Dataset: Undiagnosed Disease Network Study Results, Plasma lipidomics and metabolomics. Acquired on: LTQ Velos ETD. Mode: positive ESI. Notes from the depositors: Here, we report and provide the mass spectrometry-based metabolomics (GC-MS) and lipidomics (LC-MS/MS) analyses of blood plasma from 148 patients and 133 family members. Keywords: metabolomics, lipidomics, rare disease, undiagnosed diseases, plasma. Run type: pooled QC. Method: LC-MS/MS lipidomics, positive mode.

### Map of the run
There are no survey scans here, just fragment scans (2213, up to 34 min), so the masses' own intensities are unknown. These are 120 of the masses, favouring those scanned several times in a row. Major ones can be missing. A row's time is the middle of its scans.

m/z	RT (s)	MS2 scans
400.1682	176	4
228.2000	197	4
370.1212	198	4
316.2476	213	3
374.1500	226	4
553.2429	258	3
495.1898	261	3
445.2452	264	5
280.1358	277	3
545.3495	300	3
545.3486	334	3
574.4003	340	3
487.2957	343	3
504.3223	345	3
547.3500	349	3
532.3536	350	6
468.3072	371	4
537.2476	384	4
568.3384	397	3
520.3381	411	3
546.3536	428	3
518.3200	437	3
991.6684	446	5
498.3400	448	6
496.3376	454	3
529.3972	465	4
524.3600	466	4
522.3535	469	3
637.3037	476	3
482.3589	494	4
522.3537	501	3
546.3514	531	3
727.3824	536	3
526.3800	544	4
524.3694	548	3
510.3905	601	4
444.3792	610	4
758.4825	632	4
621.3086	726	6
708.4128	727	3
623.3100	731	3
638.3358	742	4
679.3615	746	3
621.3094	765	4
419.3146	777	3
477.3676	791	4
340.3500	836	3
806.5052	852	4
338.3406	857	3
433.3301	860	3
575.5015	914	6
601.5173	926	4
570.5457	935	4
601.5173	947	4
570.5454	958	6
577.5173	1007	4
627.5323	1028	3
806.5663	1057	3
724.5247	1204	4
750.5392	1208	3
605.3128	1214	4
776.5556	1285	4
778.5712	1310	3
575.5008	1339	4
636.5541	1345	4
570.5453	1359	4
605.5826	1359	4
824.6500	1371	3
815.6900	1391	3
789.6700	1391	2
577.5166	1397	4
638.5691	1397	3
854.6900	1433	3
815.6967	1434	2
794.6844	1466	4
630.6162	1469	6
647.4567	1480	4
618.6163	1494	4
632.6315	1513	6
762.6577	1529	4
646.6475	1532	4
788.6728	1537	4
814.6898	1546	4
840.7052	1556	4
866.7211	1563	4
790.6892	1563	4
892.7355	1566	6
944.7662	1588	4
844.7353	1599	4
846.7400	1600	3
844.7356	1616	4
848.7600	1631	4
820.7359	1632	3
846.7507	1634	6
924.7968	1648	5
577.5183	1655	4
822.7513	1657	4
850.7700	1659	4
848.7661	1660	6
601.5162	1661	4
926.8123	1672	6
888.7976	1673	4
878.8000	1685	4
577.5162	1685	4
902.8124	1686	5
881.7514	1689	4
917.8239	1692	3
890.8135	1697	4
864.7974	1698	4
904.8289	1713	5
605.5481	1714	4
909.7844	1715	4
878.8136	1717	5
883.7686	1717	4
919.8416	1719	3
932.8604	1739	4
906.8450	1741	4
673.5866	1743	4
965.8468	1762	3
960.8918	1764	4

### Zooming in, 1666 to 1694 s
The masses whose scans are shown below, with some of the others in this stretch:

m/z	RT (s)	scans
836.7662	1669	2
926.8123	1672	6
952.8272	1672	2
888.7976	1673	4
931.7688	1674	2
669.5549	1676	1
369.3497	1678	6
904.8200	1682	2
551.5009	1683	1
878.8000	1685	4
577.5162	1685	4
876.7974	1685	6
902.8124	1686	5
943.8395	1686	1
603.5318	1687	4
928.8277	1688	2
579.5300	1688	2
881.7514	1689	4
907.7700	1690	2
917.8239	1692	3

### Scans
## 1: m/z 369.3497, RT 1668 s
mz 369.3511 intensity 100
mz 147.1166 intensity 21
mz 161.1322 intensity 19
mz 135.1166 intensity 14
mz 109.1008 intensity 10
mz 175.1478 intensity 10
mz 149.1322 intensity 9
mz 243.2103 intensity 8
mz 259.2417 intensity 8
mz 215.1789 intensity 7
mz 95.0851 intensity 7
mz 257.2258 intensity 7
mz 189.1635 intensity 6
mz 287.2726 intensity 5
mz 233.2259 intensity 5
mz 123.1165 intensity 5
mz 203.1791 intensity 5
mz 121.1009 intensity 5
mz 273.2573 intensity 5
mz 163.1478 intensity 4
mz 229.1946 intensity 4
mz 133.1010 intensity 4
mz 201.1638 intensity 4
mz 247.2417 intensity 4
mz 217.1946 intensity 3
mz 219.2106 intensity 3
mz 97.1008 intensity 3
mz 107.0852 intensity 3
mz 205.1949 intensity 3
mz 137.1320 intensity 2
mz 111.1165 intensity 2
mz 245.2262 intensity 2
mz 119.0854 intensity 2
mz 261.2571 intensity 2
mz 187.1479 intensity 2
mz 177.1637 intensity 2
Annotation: Composition C27H45+; not identified further. Confidence 1.00. Likely class: Steroids and steroid derivatives.
Annotated peaks:
  95.0851 C7H11+
  97.1008 C7H13+
  107.0852 C8H11+
  109.1008 C8H13+
  111.1165 C8H15+
  119.0854 C9H11+
  121.1009 C9H13+
  123.1165 C9H15+
  133.1010 C10H13+
  135.1166 C10H15+
  137.1320 C10H17+
  147.1166 C11H15+
  149.1322 C11H17+
  161.1322 C12H17+
  163.1478 C12H19+
  175.1478 C13H19+
  177.1637 C13H21+
  187.1479 C14H19+
  189.1635 C14H21+
  201.1638 C15H21+
  203.1791 C15H23+
  205.1949 C15H25+
  215.1789 C16H23+
  217.1946 C16H25+
  219.2106 C16H27+
  229.1946 C17H25+
  233.2259 C17H29+
  243.2103 C18H27+
  245.2262 C18H29+
  247.2417 C18H31+
  257.2258 C19H29+
  259.2417 C19H31+
  261.2571 C19H33+
  273.2573 C20H33+ loss of C7H12
  287.2726 C21H35+ loss of C6H10
  369.3511 precursor

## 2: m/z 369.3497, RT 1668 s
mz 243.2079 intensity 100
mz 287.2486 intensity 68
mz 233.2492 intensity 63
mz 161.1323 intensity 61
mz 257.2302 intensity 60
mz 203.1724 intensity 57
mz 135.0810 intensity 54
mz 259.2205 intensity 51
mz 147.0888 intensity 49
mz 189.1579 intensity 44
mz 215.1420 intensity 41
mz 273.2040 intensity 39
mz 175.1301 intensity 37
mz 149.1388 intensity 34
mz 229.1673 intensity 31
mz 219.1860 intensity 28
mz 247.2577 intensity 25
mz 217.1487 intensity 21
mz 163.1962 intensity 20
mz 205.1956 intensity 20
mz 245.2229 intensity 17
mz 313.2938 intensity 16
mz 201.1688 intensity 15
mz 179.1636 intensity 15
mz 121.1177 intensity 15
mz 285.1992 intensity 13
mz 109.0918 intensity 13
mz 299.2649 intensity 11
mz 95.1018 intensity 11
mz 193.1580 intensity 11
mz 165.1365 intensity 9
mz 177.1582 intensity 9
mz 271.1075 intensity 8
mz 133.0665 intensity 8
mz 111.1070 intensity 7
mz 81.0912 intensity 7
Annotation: Tentative composition C27H45+. This scan alone may not settle the call. Some main peaks are unassigned, so the spectrum may be mixed.

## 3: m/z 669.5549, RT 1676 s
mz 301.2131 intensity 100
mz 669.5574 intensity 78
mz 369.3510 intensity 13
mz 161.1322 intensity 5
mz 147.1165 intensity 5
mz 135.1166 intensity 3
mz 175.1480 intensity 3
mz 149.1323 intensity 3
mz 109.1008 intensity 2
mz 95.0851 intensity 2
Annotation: Tentatively the lipid CE 18:3 (C45H74O2, [M+Na]+). Confidence 0.55.
Annotated peaks:
  147.1165 C11H15+
  161.1322 C12H17+
  301.2131 C18H30NaO2+
  369.3510 C27H45+
  669.5574 precursor

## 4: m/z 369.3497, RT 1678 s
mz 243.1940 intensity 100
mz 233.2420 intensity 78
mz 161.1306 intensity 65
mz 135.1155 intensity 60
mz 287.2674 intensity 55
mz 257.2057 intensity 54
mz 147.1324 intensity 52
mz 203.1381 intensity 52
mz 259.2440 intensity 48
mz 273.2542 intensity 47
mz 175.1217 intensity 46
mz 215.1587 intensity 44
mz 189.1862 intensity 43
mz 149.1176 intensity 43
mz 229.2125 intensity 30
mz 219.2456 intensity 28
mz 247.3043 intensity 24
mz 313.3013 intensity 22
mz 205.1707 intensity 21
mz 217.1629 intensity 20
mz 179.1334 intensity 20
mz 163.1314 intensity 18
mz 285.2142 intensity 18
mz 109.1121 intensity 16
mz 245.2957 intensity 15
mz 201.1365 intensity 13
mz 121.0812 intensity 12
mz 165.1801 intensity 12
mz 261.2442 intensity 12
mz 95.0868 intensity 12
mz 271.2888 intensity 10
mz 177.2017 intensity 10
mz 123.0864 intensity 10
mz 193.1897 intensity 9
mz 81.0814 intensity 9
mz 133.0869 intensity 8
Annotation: Tentative composition C27H45+. This scan alone may not settle the call. Some main peaks are unassigned, so the spectrum may be mixed.

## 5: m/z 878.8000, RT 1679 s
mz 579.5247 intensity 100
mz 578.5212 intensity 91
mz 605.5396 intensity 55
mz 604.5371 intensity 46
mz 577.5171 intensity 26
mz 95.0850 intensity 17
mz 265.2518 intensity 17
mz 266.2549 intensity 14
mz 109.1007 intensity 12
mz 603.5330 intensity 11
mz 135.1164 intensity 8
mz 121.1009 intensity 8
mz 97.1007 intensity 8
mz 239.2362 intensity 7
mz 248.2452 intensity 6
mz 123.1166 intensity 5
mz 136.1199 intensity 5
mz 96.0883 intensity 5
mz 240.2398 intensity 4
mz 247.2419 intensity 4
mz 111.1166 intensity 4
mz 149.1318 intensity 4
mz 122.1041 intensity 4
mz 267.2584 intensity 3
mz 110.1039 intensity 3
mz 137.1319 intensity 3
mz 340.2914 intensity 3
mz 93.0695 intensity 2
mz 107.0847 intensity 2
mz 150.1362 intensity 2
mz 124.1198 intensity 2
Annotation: By mass alone: 135.1164 C10H15+, 123.1166 C9H15+, 121.1009 C9H13+, 109.1007 C8H13+, 97.1007 C7H13+, 95.0850 C7H11+.

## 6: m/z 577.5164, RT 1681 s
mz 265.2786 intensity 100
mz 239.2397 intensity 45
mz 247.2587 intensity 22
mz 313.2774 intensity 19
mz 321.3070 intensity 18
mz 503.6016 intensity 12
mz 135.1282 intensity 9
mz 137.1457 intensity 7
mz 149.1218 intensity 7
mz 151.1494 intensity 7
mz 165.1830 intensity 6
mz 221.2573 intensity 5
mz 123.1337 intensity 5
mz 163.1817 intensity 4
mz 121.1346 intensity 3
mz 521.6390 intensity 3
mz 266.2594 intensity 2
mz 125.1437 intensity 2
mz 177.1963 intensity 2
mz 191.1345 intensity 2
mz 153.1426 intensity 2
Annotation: Composition C37H69O4+; not identified further. This scan alone may not settle the call.

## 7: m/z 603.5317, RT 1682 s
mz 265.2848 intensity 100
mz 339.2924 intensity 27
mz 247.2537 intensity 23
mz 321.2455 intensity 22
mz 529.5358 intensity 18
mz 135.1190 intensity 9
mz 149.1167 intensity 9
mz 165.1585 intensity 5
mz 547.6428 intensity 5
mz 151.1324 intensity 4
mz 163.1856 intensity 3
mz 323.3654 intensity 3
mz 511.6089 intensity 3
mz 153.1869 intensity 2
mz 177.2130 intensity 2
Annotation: Composition C39H71O4+; not identified further. This scan alone may not settle the call.

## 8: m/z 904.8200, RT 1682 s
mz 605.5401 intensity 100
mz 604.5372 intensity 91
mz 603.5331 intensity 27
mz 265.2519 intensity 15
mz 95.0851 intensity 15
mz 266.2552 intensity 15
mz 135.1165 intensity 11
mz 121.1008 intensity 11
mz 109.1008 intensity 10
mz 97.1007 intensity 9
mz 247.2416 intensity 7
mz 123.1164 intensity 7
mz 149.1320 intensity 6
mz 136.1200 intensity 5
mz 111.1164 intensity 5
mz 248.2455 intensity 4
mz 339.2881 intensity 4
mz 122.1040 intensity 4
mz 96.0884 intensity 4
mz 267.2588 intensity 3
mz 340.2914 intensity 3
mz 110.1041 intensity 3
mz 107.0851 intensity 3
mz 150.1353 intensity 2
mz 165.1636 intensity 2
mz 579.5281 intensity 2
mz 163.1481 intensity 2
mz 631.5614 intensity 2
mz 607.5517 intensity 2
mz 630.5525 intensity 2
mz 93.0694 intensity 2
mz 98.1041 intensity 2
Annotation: Tentative composition C57H108NO6+. What was isolated is the M+2 isotope of that ion.

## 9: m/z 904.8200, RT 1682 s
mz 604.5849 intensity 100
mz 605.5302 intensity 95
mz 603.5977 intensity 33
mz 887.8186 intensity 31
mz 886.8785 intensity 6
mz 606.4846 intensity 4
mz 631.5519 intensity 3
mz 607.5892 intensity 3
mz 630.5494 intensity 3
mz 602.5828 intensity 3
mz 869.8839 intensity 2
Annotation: Tentative composition C57H108NO6+. What was isolated is the M+2 isotope of that ion.

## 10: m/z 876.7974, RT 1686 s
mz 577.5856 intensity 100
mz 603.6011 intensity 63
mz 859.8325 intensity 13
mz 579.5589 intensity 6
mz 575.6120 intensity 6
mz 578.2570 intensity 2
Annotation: Tentative composition C55H106NO6+. This scan alone may not settle the call. Some main peaks are unassigned, so the spectrum may be mixed.

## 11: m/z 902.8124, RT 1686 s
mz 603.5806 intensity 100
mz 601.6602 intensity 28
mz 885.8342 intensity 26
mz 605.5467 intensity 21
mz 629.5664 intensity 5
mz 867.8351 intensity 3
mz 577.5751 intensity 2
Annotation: Composition C57H108NO6+; not identified further. This scan alone may not settle the call.

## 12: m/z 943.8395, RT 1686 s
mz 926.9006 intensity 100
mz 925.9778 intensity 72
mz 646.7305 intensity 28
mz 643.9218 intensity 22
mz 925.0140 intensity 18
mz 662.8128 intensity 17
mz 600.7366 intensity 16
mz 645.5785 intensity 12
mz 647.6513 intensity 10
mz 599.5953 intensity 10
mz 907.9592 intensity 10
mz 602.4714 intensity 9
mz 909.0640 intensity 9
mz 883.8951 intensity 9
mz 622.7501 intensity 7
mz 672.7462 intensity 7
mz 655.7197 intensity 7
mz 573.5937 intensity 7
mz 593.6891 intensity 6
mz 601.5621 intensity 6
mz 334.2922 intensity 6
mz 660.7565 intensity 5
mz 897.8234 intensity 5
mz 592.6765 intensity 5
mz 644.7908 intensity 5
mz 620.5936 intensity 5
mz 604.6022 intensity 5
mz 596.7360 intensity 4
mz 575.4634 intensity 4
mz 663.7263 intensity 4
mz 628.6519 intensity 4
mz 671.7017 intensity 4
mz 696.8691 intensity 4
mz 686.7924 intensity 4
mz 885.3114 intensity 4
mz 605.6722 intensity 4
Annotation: Tentative composition C59H111N2O6+. This ion alone may not settle the call. Some main peaks are unassigned, so the spectrum may be mixed.

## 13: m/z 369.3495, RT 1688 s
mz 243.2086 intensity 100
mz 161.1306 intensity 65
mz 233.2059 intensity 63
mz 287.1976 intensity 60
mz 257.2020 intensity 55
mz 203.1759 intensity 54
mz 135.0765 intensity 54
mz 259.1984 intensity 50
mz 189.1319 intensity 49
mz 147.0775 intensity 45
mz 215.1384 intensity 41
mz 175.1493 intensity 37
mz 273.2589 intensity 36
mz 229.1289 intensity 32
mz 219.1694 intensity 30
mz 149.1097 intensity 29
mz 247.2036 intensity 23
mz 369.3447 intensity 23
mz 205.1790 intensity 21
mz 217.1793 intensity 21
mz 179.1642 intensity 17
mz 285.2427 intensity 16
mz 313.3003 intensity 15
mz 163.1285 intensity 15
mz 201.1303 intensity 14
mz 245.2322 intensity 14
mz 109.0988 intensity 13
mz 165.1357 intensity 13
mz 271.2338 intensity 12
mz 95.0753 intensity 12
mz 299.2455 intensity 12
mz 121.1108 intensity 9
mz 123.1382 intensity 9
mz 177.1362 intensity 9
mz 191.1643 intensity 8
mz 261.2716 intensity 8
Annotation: Tentative composition C27H45+. This scan alone may not settle the call. Some main peaks are unassigned, so the spectrum may be mixed.

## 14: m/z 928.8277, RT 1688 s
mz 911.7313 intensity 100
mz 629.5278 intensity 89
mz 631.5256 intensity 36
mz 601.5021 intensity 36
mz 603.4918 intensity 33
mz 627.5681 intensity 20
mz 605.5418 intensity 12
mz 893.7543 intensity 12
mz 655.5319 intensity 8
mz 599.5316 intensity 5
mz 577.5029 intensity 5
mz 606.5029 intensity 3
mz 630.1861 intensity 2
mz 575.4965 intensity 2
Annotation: Tentative composition C59H110NO6+. Some main peaks are unassigned, so the spectrum may be mixed.

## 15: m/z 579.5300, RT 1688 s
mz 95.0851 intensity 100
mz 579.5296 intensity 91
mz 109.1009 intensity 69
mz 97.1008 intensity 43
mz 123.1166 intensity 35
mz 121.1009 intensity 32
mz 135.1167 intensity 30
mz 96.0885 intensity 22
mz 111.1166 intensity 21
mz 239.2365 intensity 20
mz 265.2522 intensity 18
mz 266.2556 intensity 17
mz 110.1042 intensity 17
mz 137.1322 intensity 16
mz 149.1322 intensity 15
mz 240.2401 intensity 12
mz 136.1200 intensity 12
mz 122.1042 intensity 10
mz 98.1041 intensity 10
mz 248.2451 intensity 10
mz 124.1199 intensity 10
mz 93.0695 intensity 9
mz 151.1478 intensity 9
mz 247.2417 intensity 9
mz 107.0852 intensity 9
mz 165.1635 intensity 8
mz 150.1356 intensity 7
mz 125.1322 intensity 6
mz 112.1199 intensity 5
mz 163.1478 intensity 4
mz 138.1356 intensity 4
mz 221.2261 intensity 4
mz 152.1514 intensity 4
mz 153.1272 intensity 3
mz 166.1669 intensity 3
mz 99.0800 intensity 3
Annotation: Candidate ion formulas, none certain: C37H71O4+ 0.14. By mass alone: 165.1635 C12H21+, 151.1478 C11H19+, 149.1322 C11H17+, 137.1322 C10H17+, 135.1167 C10H15+, 125.1322 C9H17+, 123.1166 C9H15+, 121.1009 C9H13+, 111.1166 C8H15+, 109.1009 C8H13+, 107.0852 C8H11+, 97.1008 C7H13+, 95.0851 C7H11+, 93.0695 C7H9+.

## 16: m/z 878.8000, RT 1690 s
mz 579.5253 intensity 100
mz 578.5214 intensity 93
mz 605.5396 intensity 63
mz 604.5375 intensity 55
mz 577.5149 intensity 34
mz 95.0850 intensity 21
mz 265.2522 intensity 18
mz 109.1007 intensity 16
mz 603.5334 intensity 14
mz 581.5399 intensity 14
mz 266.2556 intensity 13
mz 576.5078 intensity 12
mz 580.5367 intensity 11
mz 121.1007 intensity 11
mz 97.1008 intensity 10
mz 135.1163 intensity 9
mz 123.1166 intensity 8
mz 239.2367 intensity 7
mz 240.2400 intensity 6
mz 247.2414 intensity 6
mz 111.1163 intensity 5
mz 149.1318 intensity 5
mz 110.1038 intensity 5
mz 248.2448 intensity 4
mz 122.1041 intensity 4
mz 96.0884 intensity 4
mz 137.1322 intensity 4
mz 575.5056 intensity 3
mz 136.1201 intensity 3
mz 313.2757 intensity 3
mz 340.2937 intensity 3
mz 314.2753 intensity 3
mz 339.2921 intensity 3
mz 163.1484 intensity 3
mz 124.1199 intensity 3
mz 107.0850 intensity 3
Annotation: By mass alone: 135.1163 C10H15+, 123.1166 C9H15+, 121.1007 C9H13+, 111.1163 C8H15+, 109.1007 C8H13+, 97.1008 C7H13+, 95.0850 C7H11+.

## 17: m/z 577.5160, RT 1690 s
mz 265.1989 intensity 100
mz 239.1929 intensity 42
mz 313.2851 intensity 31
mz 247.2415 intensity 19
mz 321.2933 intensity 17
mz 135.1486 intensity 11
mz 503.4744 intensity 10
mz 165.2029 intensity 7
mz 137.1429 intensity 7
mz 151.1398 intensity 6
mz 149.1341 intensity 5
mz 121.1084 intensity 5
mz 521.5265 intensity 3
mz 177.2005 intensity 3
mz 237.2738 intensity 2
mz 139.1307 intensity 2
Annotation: Composition C37H69O4+; not identified further. This scan alone may not settle the call.

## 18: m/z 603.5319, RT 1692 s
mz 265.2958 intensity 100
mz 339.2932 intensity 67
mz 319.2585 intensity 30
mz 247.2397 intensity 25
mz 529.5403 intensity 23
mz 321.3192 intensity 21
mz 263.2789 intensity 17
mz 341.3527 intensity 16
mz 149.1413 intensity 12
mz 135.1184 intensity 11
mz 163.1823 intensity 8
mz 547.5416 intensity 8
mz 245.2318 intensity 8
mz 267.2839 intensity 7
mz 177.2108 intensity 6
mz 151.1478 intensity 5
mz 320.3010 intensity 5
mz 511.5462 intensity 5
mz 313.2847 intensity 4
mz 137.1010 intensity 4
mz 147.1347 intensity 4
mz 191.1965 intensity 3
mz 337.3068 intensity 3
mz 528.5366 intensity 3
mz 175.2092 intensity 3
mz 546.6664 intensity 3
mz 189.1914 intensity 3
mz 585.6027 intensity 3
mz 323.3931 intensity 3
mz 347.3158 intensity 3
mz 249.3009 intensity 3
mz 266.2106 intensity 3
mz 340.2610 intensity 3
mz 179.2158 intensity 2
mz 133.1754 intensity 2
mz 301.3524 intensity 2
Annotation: Tentative composition C39H71O4+.

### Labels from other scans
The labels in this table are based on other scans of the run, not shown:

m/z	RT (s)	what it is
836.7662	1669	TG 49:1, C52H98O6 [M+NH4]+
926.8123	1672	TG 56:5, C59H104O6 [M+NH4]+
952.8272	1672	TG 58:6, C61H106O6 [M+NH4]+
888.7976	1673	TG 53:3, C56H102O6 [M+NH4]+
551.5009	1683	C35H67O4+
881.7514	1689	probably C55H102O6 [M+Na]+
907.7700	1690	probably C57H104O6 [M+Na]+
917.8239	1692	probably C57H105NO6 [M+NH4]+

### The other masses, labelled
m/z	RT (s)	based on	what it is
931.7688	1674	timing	probably [M+Na]+ of the molecule that gives 926.8123 (TG 56:5)
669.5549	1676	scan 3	tentatively CE 18:3, C45H74O2 [M+Na]+
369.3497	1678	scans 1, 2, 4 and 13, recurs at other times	C27H45+ (perhaps background, or a peak's tail)
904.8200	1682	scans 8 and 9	perhaps an isotope peak of C57H108NO6+
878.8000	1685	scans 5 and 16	no label
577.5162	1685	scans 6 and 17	probably C37H69O4+
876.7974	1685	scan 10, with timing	probably [M+NH4]+ of the molecule that gives 881.7514 (C55H102O6)
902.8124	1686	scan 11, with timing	probably [M+NH4]+ of the molecule that gives 907.7700 (C57H104O6)
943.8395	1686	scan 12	tentatively C59H111N2O6+ (the spectrum may be mixed)
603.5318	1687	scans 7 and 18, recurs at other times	probably C39H71O4+ (perhaps background, or a peak's tail)
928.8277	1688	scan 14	tentatively C59H110NO6+ (the spectrum may be mixed)
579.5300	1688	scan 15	no label

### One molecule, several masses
- At 1672 s, 2 masses probably come from one molecule, TG 56:5 (C59H104O6): 926.8123 [M+NH4]+ and 931.7688 [M+Na]+.
- At 1689 s, 2 masses probably come from one molecule, C55H102O6: 881.7514 [M+Na]+ and 876.7974 [M+NH4]+.
- At 1690 s, 2 masses probably come from one molecule, C57H104O6: 907.7700 [M+Na]+ and 902.8124 [M+NH4]+.